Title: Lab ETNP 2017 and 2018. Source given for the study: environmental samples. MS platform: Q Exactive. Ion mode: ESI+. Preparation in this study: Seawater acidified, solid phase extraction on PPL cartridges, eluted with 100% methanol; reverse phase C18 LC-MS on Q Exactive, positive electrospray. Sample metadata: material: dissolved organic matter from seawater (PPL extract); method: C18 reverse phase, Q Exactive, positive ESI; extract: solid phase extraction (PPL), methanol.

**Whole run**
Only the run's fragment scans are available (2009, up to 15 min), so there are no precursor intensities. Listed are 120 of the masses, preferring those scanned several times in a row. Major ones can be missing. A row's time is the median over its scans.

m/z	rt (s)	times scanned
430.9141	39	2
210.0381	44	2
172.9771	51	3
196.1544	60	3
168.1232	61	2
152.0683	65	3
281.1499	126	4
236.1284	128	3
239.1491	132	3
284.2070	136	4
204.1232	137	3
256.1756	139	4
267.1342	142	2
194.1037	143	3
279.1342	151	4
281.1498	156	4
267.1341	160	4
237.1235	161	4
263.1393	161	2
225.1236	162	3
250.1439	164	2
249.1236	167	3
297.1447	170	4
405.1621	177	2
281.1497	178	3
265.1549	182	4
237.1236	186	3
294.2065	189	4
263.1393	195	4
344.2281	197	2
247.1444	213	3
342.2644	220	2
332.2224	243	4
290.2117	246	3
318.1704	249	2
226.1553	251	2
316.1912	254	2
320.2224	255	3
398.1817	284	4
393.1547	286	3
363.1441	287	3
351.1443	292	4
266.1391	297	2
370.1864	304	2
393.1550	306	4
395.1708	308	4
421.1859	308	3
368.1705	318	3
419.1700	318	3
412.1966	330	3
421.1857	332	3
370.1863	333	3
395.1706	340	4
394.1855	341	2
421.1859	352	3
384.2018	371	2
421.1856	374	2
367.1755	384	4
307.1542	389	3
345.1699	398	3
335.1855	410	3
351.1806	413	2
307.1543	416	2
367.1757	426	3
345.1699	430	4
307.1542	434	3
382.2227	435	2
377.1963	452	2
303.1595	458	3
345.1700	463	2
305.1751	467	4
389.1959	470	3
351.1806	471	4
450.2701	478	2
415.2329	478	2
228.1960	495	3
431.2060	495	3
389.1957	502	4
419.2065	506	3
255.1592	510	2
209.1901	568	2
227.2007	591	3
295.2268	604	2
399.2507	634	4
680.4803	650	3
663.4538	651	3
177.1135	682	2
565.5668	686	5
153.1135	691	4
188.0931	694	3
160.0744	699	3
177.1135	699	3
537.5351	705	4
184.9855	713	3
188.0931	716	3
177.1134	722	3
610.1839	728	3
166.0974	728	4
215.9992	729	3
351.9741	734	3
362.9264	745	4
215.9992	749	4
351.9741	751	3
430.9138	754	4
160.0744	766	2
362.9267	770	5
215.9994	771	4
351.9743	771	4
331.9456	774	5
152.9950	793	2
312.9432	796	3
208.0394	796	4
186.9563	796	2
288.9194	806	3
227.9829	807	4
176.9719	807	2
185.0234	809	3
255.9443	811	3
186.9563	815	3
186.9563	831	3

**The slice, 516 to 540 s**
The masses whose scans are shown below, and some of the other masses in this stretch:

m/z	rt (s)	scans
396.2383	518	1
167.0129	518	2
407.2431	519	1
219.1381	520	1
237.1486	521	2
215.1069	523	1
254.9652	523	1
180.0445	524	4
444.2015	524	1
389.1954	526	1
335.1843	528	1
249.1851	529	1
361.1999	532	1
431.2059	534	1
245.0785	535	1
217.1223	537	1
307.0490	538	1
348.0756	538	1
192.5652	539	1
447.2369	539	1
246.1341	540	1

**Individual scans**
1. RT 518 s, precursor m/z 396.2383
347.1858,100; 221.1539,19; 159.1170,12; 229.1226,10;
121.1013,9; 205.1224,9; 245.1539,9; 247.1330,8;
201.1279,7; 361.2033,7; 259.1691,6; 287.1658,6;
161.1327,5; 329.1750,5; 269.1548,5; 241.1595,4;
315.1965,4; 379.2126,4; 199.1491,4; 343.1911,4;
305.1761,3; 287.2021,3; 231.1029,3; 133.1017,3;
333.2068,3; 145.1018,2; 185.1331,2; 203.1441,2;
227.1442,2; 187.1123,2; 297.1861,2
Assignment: Ion C21H34NO6+, likely [M+NH4]+ of C21H30O6; structure open.

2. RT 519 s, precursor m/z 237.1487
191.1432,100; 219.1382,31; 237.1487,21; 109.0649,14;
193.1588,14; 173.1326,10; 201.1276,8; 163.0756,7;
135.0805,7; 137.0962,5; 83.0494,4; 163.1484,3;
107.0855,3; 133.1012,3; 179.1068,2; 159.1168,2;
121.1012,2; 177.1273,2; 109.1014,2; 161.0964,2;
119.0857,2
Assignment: Ion C14H21O3+, likely [M+H]+ of C14H20O3; structure open.

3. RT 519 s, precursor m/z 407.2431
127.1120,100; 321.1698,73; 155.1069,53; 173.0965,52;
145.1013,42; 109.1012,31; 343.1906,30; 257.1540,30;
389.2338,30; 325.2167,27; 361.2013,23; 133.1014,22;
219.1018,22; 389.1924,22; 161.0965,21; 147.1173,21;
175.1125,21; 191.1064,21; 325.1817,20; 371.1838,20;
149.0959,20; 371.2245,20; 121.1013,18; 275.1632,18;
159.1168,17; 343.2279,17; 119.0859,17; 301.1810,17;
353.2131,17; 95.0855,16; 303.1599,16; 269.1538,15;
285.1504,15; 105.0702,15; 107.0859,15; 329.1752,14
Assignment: Ion C23H35O6+, likely [M+H]+ of C23H34O6; structure open.

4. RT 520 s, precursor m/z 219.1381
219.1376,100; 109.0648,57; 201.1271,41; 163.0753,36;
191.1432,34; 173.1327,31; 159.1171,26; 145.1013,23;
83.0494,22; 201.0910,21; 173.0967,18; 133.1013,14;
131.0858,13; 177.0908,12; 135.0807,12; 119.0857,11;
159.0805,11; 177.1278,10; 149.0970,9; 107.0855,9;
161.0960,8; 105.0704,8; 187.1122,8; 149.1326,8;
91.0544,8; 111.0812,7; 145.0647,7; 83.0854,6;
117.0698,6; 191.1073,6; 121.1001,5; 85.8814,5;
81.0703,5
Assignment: Comes out with scan 2, and the two masses fit one molecule, C14H20O3, as [M+H]+ there and [M+H-H2O]+ here. The ion is then C14H19O2+.

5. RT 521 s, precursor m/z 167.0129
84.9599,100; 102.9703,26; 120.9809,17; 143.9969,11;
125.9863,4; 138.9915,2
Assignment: Reads as inorganic or metal-containing ion.

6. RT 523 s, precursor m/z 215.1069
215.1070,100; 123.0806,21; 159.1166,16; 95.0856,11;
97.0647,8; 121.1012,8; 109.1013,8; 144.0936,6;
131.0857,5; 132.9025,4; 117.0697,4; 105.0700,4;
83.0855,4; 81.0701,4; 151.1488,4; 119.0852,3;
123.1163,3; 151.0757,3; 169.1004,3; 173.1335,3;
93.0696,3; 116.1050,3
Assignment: The ion is C14H15O2+.

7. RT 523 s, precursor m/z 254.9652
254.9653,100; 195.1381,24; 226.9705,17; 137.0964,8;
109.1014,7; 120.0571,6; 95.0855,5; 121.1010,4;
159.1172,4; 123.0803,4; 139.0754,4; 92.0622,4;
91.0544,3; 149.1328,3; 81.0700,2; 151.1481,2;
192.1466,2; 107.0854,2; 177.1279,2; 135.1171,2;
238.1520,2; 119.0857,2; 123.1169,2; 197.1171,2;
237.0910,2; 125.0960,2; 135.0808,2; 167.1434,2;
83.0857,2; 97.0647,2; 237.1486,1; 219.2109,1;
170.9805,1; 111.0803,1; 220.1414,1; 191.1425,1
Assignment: Neutral losses: CO to 226.9705. No formula scored well. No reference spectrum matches.

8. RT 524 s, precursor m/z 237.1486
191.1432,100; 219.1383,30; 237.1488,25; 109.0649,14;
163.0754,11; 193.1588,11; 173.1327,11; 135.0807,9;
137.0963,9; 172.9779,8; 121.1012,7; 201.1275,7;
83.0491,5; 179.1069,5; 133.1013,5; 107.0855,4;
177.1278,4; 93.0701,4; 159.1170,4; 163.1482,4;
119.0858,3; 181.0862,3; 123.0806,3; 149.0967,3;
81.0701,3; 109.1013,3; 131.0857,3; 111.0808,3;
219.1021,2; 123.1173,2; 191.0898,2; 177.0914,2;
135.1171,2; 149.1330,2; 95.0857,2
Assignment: Ion C14H21O3+, likely [M+H]+ of C14H20O3; structure open.

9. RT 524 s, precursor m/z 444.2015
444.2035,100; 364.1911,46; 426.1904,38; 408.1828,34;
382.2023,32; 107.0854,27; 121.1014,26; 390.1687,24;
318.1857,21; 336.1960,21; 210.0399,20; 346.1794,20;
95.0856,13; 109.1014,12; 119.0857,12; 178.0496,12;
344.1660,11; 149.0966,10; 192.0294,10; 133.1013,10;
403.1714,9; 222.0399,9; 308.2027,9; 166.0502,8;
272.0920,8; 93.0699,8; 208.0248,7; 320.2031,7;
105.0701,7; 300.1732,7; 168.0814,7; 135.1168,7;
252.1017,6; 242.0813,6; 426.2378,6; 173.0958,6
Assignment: Neutral losses: H2O to 426.1904. Ion C24H30NO7+, likely [M+H]+ of C24H29NO7; structure open.
Ranked candidates for C24H29NO7 [M+H]+:
- Didymellamide A, CC1CCC2C(C=CC(C)C2C(=O)c2c(O)c(C3(O)CCC(=O)C4OC43)cn(O)c2=O)C1: 0.13
- none of these: 0.87

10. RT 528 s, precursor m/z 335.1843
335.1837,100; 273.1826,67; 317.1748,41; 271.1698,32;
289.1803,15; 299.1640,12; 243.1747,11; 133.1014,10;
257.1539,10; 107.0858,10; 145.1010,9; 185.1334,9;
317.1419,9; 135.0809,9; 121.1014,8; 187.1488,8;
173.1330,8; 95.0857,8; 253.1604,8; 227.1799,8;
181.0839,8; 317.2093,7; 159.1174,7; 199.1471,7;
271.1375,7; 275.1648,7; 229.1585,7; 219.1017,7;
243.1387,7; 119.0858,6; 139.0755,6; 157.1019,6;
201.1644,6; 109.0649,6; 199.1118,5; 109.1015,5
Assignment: Neutral losses: H2O to 317.1748, 2 H2O to 299.1640. Ion formula probably C19H27O5+. This scan alone may not settle the call.

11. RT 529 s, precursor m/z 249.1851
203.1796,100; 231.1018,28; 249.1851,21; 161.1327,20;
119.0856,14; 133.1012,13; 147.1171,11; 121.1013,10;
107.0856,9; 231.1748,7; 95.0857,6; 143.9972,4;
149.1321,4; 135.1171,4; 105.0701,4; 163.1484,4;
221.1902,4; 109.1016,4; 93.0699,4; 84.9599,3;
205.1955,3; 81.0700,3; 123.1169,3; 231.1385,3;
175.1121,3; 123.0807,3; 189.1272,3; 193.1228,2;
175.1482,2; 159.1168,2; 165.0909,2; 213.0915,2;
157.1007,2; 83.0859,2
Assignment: Ion C16H25O2+, likely [M+H]+ of C16H24O2; structure open.

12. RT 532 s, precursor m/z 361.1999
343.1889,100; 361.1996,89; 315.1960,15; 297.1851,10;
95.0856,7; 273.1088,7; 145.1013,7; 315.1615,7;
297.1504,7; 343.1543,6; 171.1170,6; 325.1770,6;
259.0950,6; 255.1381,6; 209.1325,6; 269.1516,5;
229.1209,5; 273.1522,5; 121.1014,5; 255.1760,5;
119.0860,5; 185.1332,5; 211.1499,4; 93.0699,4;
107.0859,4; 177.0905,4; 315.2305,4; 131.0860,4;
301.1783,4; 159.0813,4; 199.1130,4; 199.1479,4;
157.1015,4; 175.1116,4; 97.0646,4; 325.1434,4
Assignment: Neutral losses: H2O to 343.1889, CH2O2 + H2O to 297.1851. The ion is C21H29O5+. This scan alone may not settle the call.

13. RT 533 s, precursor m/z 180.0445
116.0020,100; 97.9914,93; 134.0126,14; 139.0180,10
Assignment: Probably not a sample metabolite as such: calcium adduct ion, CaC6H10N3O+.

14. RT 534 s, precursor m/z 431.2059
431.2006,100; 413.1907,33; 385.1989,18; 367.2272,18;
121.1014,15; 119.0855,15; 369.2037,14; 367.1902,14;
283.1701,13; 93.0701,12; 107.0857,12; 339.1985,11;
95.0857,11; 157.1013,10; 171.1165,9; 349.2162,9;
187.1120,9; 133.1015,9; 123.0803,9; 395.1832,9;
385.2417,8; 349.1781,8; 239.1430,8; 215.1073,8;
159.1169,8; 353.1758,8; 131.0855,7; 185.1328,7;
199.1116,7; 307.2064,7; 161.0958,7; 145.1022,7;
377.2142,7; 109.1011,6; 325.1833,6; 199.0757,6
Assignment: Neutral losses: CH2O2 + H2O to 367.1902. Low-mass fragments fit 121.1014 C9H13+, 119.0855 C9H11+, 107.0857 C8H11+, 95.0857 C7H11+, 93.0701 C7H9+. No formula scored well. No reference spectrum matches.

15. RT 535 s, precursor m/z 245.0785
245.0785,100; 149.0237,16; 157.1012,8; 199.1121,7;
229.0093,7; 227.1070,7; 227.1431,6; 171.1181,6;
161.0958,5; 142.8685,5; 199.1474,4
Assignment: Ion formula probably C12H14NaO4+. This scan alone may not settle the call.

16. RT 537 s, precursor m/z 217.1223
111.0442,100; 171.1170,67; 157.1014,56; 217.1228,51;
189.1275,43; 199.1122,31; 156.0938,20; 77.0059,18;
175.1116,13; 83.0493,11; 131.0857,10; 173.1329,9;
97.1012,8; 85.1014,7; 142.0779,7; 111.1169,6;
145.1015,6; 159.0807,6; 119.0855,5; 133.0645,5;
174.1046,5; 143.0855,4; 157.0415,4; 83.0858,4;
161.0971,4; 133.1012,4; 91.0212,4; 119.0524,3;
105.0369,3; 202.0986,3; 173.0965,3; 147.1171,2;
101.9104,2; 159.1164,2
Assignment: Peaks explained: 171.1170 C13H15+, 111.0442 C6H7O2+. The ion is C14H17O2+.

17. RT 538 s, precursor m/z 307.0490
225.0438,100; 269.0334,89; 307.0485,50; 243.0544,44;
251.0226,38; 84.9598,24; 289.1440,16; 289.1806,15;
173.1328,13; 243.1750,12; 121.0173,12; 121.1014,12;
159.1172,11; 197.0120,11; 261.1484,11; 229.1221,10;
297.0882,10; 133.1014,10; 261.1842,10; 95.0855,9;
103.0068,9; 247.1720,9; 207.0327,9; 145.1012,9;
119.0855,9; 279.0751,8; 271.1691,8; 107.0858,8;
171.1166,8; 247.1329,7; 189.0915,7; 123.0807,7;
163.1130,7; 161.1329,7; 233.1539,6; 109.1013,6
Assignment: Reads as metal adduct ion. This scan alone may not settle the call.

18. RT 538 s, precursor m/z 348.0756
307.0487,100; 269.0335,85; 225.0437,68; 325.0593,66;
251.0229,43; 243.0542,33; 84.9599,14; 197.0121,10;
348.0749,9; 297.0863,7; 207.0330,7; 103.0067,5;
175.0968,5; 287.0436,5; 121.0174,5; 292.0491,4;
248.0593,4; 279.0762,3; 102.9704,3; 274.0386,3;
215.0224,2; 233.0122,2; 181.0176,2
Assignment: Reads as metal adduct ion.

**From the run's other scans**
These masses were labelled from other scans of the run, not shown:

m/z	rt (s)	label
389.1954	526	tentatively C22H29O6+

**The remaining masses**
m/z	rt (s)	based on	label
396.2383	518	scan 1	probably C21H30O6 [M+NH4]+
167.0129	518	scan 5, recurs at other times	probably an inorganic or metal-containing ion (perhaps background, or a peak's tail)
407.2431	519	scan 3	probably C23H34O6 [M+H]+
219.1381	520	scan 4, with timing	probably [M+H-H2O]+ of the molecule that gives 237.1486 (C14H20O3)
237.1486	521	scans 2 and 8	probably C14H20O3 [M+H]+
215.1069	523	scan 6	C14H15O2+
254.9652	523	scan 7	unlabelled
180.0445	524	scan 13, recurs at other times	probably a calcium adduct ion (perhaps background, or a peak's tail)
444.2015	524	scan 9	probably C24H29NO7 [M+H]+
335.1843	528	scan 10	tentatively C19H27O5+
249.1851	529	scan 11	probably C16H24O2 [M+H]+
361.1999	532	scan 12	probably C21H29O5+
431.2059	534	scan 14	unlabelled
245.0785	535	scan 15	tentatively C12H14NaO4+
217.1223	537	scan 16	C14H17O2+
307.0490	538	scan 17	probably a metal adduct ion
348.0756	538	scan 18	probably a metal adduct ion
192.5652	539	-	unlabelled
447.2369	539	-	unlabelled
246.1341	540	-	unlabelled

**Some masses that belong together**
- At 521 s, 2 masses probably come from one molecule, C14H20O3: 237.1486 [M+H]+ and 219.1381 [M+H-H2O]+.